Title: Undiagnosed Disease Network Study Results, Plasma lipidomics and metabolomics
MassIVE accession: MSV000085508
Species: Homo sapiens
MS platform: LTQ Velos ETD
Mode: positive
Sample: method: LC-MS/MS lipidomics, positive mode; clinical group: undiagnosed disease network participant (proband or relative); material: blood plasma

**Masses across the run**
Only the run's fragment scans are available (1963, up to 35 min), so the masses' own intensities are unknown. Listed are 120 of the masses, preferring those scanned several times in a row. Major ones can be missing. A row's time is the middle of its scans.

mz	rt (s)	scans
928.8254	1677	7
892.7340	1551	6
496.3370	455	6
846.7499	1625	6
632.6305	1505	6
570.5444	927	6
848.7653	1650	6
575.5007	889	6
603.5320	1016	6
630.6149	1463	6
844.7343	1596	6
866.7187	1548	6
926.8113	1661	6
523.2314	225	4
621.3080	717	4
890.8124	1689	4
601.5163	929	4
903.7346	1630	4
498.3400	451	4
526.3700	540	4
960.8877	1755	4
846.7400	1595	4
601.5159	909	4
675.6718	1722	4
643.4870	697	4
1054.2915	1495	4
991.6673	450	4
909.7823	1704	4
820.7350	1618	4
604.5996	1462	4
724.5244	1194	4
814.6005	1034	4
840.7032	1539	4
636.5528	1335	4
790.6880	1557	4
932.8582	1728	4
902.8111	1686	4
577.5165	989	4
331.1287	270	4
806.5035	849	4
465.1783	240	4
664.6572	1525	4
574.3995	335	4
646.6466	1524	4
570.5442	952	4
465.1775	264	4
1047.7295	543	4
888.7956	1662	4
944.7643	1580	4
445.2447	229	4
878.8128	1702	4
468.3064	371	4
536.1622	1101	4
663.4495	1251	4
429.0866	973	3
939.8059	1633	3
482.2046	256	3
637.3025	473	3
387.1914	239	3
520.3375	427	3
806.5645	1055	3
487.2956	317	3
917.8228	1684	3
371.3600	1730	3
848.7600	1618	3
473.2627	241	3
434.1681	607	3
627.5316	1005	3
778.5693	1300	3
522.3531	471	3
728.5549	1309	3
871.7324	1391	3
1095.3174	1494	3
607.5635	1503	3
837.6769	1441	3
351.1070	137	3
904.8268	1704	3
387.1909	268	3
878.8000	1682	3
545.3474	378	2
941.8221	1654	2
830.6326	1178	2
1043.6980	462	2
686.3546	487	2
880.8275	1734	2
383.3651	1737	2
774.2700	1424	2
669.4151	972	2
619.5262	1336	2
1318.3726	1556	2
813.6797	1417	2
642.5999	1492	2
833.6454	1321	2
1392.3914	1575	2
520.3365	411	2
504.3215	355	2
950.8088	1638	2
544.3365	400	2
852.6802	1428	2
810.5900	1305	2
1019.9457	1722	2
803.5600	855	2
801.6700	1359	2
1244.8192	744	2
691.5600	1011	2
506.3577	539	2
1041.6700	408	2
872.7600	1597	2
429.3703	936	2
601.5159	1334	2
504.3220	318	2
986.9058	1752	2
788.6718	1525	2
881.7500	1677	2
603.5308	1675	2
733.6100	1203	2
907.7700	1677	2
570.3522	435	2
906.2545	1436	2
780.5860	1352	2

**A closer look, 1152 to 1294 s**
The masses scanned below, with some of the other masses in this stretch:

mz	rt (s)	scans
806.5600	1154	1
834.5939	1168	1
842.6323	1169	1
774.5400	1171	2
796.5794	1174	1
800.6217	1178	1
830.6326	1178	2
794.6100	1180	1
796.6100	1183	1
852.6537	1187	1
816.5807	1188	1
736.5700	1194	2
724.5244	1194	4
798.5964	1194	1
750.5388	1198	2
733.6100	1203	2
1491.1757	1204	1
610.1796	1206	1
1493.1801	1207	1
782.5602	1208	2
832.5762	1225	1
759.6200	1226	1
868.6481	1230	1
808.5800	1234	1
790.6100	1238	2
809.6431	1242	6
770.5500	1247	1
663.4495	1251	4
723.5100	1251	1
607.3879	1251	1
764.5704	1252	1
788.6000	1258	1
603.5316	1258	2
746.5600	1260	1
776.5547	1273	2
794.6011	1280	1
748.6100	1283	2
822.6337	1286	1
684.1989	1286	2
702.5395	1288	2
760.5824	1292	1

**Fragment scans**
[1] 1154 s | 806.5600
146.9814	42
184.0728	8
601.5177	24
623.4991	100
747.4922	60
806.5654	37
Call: Fragment formulas: 747.4922 C41H73NaO8P+, 146.9814 C2H5NaO4P+. Likely the lipid PC 36:3 (C44H82NO8P, [M+Na]+). Confidence 0.84.

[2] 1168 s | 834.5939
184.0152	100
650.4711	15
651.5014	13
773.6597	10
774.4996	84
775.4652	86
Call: Best ion formula, uncertain: C48H85NO8P+. This scan alone may not settle the call. Some main peaks are unassigned, so the spectrum may be mixed.

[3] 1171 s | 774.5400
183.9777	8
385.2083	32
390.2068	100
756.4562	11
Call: Ion formula C45H77NO7P+; adduct and structure open. This scan alone may not settle the call.

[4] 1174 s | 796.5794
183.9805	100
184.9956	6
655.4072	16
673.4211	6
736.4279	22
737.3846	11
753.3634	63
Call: Best ion formula, uncertain: C45H83NO8P+. This scan alone may not settle the call. Some main peaks are unassigned, so the spectrum may be mixed.

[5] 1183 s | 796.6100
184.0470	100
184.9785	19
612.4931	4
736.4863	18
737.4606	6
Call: Best ion formula, uncertain: C46H85NO7P+. The selected precursor is its M+2 isotope peak.

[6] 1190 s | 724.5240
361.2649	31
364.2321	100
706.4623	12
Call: Ion formula C41H75NO7P+; adduct and structure open.

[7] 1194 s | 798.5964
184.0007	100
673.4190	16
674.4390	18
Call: Best ion formula, uncertain: C45H85NO8P+.

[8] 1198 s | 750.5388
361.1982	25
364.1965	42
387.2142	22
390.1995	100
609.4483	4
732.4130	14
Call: Ion formula C43H77NO7P+; adduct and structure open. This scan alone may not settle the call.

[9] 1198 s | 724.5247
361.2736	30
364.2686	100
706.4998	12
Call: Best ion formula, uncertain: C41H75NO7P+. This scan alone may not settle the call.

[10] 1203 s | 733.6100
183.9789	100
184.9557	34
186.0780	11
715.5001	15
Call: Best ion formula, uncertain: C41H84N2O6P+. The selected precursor is its M+2 isotope peak.

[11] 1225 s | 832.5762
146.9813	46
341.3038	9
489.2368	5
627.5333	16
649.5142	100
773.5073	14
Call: Fragments: 773.5073 C43H75NaO8P+, 627.5333 C41H71O4+, 146.9813 C2H5NaO4P+. A weak lead: PC 38:4, C46H84NO8P, [M+Na]+. Confidence 0.50.

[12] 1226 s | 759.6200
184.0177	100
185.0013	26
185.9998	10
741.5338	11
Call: Best ion formula, uncertain: C46H83N2O6+. This scan alone may not settle the call. Some main peaks are unassigned, so the spectrum may be mixed.

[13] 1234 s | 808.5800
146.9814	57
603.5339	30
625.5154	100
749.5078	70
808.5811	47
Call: Losses from the precursor: C3H9N to 749.5078. Fragment formulas: 749.5078 C41H75NaO8P+, 146.9814 C2H5NaO4P+. Best ion formula, uncertain: C44H84NNaO8P+. Confidence 0.64.

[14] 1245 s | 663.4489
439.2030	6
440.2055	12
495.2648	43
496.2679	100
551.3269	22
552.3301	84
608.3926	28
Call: Assigned ions: 551.3269 C34H48O4P+, 495.2648 C30H40O4P+, 439.2030 C26H32O4P+. Likely Tris(2,4-di-tert-butylphenyl)phosphate, CC(C)(C)c1ccc(OP(=O)(Oc2ccc(C(C)(C)C)cc2C(C)(C)C)Oc2ccc(C(C)(C)C)cc2C(C)(C)C)c(C(C)(C)C)c1 (C42H63O4P, [M+H]+). Some main peaks are unassigned, so the spectrum may be mixed.

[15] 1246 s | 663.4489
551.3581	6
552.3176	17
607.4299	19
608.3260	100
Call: Ion formula C42H64O4P+; adduct and structure open. This scan alone may not settle the call. Some main peaks are unassigned, so the spectrum may be mixed.

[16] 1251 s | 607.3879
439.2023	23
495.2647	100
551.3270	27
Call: Losses from the precursor: C4H8 to 551.3270. Assigned product ions: 551.3270 C34H48O4P+, 495.2647 C30H40O4P+, 439.2023 C26H32O4P+. Likely formula C38H55O4P ([M+H]+, ion C38H56O4P+). Confidence 0.88. Class: Organic phosphoric acids and derivatives.
Chance of each structure for C38H55O4P [M+H]+:
CC(C)(C)c1ccc(OP(=O)(Oc2ccc(C(C)(C)C)cc2C(C)(C)C)Oc2ccc(C(C)(C)C)cc2C(C)(C)C)cc1 (in silico), p=0.16
(2-tert-butylphenyl) bis(2,4-ditert-butylphenyl) phosphate, CC(C)(C)c1ccc(OP(=O)(Oc2ccccc2C(C)(C)C)Oc2ccc(C(C)(C)C)cc2C(C)(C)C)c(C(C)(C)C)c1, p=0.04
not listed, p=0.80

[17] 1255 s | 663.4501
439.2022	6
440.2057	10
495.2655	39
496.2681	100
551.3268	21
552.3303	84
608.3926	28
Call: Assigned ions: 551.3268 C34H48O4P+, 495.2655 C30H40O4P+. Likely Tris(2,4-di-tert-butylphenyl)phosphate, CC(C)(C)c1ccc(OP(=O)(Oc2ccc(C(C)(C)C)cc2C(C)(C)C)Oc2ccc(C(C)(C)C)cc2C(C)(C)C)c(C(C)(C)C)c1 (C42H63O4P, [M+H]+). Some main peaks are unassigned, so the spectrum may be mixed.

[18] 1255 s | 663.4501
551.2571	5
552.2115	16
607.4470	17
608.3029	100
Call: Ion formula C42H64O4P+; adduct and structure open. This scan alone may not settle the call. Some main peaks are unassigned, so the spectrum may be mixed.

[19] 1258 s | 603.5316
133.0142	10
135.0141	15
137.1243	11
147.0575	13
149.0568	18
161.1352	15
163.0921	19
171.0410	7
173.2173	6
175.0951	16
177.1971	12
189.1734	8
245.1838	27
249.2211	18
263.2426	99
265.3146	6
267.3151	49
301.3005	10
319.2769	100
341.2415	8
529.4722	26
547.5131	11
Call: Fragment formulas: 249.2211 C17H29O+, 175.0951 C8H15O4+. Best ion formula, uncertain: C39H71O4+. Some main peaks are unassigned, so the spectrum may be mixed.

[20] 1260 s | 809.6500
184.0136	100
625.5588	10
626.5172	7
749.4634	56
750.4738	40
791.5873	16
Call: Best ion formula, uncertain: C47H90N2O6P+. This scan alone may not settle the call. Some main peaks are unassigned, so the spectrum may be mixed.

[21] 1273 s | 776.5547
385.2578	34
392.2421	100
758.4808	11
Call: Best ion formula, uncertain: C45H79NO7P+.

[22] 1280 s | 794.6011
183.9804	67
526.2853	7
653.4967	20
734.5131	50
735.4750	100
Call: Best ion formula, uncertain: C46H85NO7P+. This scan alone may not settle the call. Some main peaks are unassigned, so the spectrum may be mixed.

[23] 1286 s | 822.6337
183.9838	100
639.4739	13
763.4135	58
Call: Best ion formula, uncertain: C48H89NO7P+. This scan alone may not settle the call. Some main peaks are unassigned, so the spectrum may be mixed.

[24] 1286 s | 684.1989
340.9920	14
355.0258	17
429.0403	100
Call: Likely siloxane background ion. This scan alone may not settle the call. Confidence 0.93.

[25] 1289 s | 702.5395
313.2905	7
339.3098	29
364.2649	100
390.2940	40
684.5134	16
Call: Best ion formula, uncertain: C39H77NO7P+. This scan alone may not settle the call.

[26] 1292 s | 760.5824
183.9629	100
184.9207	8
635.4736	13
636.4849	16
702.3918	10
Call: Best ion formula, uncertain: C42H83NO8P+. This scan alone may not settle the call. Confidence 0.65.

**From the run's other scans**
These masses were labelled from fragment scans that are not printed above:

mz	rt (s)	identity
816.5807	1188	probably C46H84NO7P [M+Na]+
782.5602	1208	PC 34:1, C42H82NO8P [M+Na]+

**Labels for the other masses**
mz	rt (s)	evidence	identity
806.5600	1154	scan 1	likely PC 36:3, C44H82NO8P [M+Na]+
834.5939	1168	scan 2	tentatively C48H85NO8P+ (the spectrum may be mixed)
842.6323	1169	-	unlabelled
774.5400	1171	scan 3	probably C45H77NO7P+
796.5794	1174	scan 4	tentatively C45H83NO8P+ (the spectrum may be mixed)
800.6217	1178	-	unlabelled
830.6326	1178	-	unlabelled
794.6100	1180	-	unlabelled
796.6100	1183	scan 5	perhaps an isotope peak of C46H85NO7P+
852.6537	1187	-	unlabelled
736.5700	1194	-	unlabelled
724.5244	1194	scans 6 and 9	probably C41H75NO7P+
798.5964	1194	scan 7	tentatively C45H85NO8P+
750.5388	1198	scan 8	probably C43H77NO7P+
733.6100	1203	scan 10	perhaps an isotope peak of C41H84N2O6P+
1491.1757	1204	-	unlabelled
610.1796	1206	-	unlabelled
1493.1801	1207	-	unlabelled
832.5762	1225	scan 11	tentatively PC 38:4, C46H84NO8P [M+Na]+
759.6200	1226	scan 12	tentatively C46H83N2O6+ (the spectrum may be mixed)
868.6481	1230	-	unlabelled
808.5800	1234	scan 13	tentatively C44H84NNaO8P+
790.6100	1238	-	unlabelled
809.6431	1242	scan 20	tentatively C47H90N2O6P+ (the spectrum may be mixed)
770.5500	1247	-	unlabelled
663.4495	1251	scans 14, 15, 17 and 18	likely Tris(2,4-di-tert-butylphenyl)phosphate, C42H63O4P [M+H]+ (the spectrum may be mixed), usually a lab contaminant
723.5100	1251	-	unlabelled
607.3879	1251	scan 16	probably C38H55O4P [M+H]+
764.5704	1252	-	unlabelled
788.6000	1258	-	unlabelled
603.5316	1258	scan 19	tentatively C39H71O4+ (the spectrum may be mixed)
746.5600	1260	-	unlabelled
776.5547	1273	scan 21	tentatively C45H79NO7P+
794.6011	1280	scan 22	tentatively C46H85NO7P+ (the spectrum may be mixed)
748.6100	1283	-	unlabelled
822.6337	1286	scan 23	tentatively C48H89NO7P+ (the spectrum may be mixed)
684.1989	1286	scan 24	probably a siloxane background ion
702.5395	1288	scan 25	tentatively C39H77NO7P+
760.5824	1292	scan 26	tentatively C42H83NO8P+